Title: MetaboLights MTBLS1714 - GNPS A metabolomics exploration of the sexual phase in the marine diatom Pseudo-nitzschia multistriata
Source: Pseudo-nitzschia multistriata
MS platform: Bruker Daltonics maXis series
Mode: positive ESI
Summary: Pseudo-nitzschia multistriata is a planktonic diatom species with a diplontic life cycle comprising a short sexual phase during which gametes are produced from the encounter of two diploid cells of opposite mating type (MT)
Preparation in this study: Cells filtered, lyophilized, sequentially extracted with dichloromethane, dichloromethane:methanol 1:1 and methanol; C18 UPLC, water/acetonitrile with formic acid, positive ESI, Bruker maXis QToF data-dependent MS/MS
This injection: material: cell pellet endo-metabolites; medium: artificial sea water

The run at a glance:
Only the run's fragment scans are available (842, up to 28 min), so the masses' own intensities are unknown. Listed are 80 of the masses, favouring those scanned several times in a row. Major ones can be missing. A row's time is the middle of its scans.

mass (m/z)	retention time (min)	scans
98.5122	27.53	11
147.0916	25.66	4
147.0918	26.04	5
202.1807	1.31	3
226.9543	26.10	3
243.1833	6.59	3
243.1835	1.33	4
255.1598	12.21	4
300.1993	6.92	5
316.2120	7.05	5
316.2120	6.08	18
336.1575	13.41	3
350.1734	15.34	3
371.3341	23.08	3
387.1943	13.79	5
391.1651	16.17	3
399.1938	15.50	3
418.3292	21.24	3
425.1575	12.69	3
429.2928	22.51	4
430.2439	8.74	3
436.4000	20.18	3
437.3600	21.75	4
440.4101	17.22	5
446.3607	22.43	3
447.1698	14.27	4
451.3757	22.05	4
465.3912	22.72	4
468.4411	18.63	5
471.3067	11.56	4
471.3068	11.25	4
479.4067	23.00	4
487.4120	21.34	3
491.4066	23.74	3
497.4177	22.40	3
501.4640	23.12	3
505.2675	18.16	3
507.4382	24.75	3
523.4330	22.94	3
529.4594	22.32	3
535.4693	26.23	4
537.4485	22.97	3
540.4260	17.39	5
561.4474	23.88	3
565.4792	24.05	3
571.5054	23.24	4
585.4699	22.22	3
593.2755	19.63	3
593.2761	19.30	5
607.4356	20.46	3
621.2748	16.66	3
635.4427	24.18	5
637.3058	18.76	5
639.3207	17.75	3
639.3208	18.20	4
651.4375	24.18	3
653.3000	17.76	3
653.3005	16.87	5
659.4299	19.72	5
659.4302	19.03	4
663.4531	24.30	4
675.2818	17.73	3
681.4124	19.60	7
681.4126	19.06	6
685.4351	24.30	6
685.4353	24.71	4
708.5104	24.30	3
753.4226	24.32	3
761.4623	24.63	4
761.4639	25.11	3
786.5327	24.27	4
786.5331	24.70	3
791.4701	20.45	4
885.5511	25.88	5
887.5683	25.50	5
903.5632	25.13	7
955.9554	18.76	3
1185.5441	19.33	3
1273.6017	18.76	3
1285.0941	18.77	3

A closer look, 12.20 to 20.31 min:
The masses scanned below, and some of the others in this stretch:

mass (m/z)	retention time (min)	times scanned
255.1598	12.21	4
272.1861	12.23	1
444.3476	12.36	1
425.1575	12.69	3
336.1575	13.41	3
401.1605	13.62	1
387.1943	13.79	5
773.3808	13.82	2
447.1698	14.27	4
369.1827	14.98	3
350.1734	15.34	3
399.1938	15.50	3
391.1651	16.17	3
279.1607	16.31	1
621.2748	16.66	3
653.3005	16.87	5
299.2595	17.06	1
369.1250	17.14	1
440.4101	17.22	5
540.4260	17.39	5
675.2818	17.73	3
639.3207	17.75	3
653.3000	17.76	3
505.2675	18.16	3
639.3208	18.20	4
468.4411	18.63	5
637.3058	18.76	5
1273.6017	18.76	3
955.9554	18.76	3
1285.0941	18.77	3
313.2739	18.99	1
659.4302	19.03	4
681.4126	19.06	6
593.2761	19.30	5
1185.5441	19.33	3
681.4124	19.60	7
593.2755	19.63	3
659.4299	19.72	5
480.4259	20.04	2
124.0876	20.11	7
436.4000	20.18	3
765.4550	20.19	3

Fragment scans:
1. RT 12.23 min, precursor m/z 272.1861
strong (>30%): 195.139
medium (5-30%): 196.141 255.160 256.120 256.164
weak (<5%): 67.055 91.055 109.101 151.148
The ion is C14H26NO4+.
Peaks:
m/z 255.160 C14H23O4+
m/z 195.139 C12H19O2+
m/z 109.101 C8H13+
m/z 91.055 C7H7+

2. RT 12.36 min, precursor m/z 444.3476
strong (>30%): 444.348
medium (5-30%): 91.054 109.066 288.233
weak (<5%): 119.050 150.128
The ion is C28H46NO3+.
Peaks:
m/z 444.348 C28H46NO3+ (precursor)
m/z 288.233 C19H30NO+
m/z 150.128 C10H16N+
m/z 119.050 C8H7O+
m/z 109.066 C7H9O+
m/z 91.054 C7H7+
Ranked candidates for C28H45NO3 [M+H]+:
pentadecyl 1-(3-methylbenzoyl)pyrrolidine-2-carboxylate, CCCCCCCCCCCCCCCOC(=O)C1CCCN1C(=O)c1cccc(C)c1: 0.07
2-[[(Z)-octadec-9-enoyl]amino]-4-phenylbutanoic acid, CCCCCCCCC=CCCCCCCCC(=O)NC(CCc1ccccc1)C(=O)O: 0.03
none of these: 0.90

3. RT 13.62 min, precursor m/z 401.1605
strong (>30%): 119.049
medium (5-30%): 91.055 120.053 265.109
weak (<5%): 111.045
Ion C22H25O7+, likely [M+H]+ of C22H24O7; structure open.
Peaks:
m/z 265.109 C14H17O5+
m/z 119.049 C8H7O+
m/z 111.045 C6H7O2+
m/z 91.055 C7H7+

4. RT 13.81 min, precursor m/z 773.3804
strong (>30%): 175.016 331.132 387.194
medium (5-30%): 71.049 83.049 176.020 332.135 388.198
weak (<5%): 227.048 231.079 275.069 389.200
Possibly a dimer of the ion at 387.194. By mass alone: 83.049 C5H7O+, 71.049 C4H7O+. No formula scored well. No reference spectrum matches.

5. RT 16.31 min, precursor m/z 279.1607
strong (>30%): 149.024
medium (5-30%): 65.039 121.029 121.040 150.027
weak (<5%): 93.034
Best ion formula, uncertain: C16H23O4+. A better scan would help confirm this.
Peaks:
m/z 149.024 C8H5O3+
m/z 121.029 C7H5O2+
m/z 93.034 C6H5O+
m/z 65.039 C5H5+

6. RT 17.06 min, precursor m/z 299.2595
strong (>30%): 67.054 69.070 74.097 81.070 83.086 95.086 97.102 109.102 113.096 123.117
The ion is C18H35O3+.
Peaks:
m/z 123.117 C9H15+
m/z 113.096 C7H13O+
m/z 109.102 C8H13+
m/z 97.102 C7H13+
m/z 95.086 C7H11+
m/z 83.086 C6H11+
m/z 81.070 C6H9+
m/z 69.070 C5H9+
m/z 67.054 C5H7+

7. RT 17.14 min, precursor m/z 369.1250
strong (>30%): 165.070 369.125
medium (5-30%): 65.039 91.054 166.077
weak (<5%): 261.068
Ion C21H22O4P+, likely [M+H]+ of C21H21O4P; structure open. Likely class: Organic phosphoric acids and derivatives.
Peaks:
m/z 369.125 C21H22O4P+ (precursor)
m/z 261.068 C14H14O3P+
m/z 166.077 C13H10+•
m/z 165.070 C13H9+
m/z 91.054 C7H7+
m/z 65.039 C5H5+

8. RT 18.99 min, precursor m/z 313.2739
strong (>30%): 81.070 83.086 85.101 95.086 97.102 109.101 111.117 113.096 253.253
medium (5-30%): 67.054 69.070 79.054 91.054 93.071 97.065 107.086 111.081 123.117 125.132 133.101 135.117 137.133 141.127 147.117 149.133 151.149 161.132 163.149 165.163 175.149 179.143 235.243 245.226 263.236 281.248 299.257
The ion is C19H37O3+. Likely class: Fatty Acyls.
Peaks:
m/z 299.257 C18H35O3+
m/z 281.248 C18H33O2+
m/z 263.236 C18H31O+
m/z 253.253 C17H33O+
m/z 245.226 C18H29+
m/z 235.243 C17H31+
m/z 165.163 C12H21+
m/z 163.149 C12H19+
m/z 161.132 C12H17+
m/z 151.149 C11H19+
m/z 149.133 C11H17+
m/z 147.117 C11H15+
m/z 141.127 C9H17O+
m/z 137.133 C10H17+
m/z 135.117 C10H15+
m/z 133.101 C10H13+
m/z 125.132 C9H17+
m/z 123.117 C9H15+
m/z 113.096 C7H13O+
m/z 111.117 C8H15+
m/z 111.081 C7H11O+
m/z 109.101 C8H13+
m/z 107.086 C8H11+
m/z 97.102 C7H13+
m/z 97.065 C6H9O+
m/z 95.086 C7H11+
m/z 93.071 C7H9+
m/z 91.054 C7H7+
m/z 85.101 C6H13+
m/z 83.086 C6H11+
m/z 81.070 C6H9+
m/z 79.054 C6H7+
m/z 69.070 C5H9+
m/z 67.054 C5H7+

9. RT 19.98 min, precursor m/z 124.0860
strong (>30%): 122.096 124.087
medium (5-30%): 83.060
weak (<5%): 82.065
Ion C6H10N3+, likely [M+H]+ of C6H9N3; structure open.

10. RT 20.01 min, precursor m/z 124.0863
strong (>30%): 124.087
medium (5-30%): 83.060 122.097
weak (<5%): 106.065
Best ion formula, uncertain: C6H10N3+. A better scan would help confirm this.

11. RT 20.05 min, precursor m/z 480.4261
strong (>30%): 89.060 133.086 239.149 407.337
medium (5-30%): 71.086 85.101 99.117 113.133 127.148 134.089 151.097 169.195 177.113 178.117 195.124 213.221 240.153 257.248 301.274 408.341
Tentatively CCCCCCCCCCCCOCCOCCOCCOCCOCCOCCCC or a related isomer (C26H54O6, [M+NH4]+). Likely class: Organooxygen compounds.
Peaks:
m/z 407.337 C22H47O6+
m/z 257.248 C16H33O2+
m/z 239.149 C10H23O6+
m/z 213.221 C14H29O+
m/z 195.124 C8H19O5+
m/z 169.195 C12H25+
m/z 151.097 C6H15O4+
m/z 127.148 C9H19+
m/z 113.133 C8H17+
m/z 99.117 C7H15+
m/z 85.101 C6H13+
m/z 71.086 C5H11+

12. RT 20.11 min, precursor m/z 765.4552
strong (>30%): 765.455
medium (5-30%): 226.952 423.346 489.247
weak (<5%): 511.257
Best ion formula, uncertain: C43H66NaO10+.
Ranked candidates for C43H66O10 [M+Na]+:
Nyalolide, COC(=O)C12CC(=O)C(C(C)C)CC(=O)C(C)CCCC(C)CC(=O)C1CC(C)=C1CC(OC(C)=O)C(C)(O)C3CCC(C)(O)C(CCC(C)=CC12)O3: 0.11
COC(=O)C12CC(=O)C(C(C)C)CC(=O)C(C)CCCC(C)CC(=O)C1CC(C)=C1C(O)CC(C)(O)C3CCC(C)(OC(C)=O)C(CCC(C)=CC12)O3: 0.04
COC(=O)C12CC(=O)C(C(C)C)CC(=O)C(C)CCCC(C)CC(=O)C1CC(C)=C1C(O)CC(C)(O)C3CCC(C)(O3)C(OC(C)=O)CCC(C)=CC12: 0.03
none of these: 0.82

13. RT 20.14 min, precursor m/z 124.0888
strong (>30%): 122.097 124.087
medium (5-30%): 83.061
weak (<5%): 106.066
Ion C6H10N3+, likely [M+H]+ of C6H9N3; structure open.

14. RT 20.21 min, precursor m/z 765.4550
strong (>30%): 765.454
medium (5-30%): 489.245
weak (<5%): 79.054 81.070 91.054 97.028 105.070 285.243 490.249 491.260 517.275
By mass alone: 105.070 C8H9+, 91.054 C7H7+, 81.070 C6H9+, 79.054 C6H7+. Often a marker: 91.054 (benzyl or tropylium); isomers are possible. No formula scored well. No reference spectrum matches.

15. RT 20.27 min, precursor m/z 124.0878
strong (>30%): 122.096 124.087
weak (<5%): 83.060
Best ion formula, uncertain: C6H10N3+.

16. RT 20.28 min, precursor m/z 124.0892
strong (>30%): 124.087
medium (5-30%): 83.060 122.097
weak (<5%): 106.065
Ion C6H10N3+, likely [M+H]+ of C6H9N3; structure open.

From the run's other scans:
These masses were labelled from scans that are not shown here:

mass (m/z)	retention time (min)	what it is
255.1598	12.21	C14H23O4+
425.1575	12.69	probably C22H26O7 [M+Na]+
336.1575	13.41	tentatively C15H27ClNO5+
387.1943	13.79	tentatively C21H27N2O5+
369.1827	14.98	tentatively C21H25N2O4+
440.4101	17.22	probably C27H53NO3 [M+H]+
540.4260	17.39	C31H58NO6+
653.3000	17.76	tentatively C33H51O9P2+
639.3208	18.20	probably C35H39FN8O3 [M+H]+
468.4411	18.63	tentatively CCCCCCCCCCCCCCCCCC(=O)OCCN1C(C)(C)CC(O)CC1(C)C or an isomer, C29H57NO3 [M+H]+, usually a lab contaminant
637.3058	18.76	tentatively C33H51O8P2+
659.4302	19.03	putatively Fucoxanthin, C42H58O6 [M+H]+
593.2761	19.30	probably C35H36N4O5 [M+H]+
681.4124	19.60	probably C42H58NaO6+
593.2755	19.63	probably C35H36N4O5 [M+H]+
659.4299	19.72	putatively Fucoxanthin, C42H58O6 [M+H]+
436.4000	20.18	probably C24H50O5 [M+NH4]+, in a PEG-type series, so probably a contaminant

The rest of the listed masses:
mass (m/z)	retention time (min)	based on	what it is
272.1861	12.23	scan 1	C14H26NO4+
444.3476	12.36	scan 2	C28H46NO3+
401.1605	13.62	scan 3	probably C22H24O7 [M+H]+
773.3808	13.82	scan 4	no label
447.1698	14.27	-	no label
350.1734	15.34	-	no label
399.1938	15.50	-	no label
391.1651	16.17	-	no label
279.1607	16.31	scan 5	tentatively C16H23O4+
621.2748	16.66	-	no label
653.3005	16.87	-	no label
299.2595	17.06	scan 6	C18H35O3+
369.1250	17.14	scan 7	probably C21H21O4P [M+H]+
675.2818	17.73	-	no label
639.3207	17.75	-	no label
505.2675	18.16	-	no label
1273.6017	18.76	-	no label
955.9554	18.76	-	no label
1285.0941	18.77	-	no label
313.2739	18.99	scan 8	C19H37O3+
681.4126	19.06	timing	probably [M+Na]+ of the molecule that gives 659.4302 (putatively Fucoxanthin)
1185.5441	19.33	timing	probably [2M+H]+ of the molecule that gives 593.2761 (C35H36N4O5)
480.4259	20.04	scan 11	tentatively CCCCCCCCCCCCOCCOCCOCCOCCOCCOCCCC or an isomer, C26H54O6 [M+NH4]+, usually a lab contaminant
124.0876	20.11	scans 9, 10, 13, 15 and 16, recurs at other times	probably C6H9N3 [M+H]+ (perhaps background, or a peak's tail)
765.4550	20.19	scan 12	tentatively C43H66NaO10+

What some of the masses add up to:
- At 19.03 min, 2 masses probably come from one molecule, putatively Fucoxanthin (C42H58O6): 659.4302 [M+H]+ and 681.4126 [M+Na]+.
- At 19.30 min, 2 masses probably come from one molecule, C35H36N4O5: 593.2761 [M+H]+ and 1185.5441 [2M+H]+.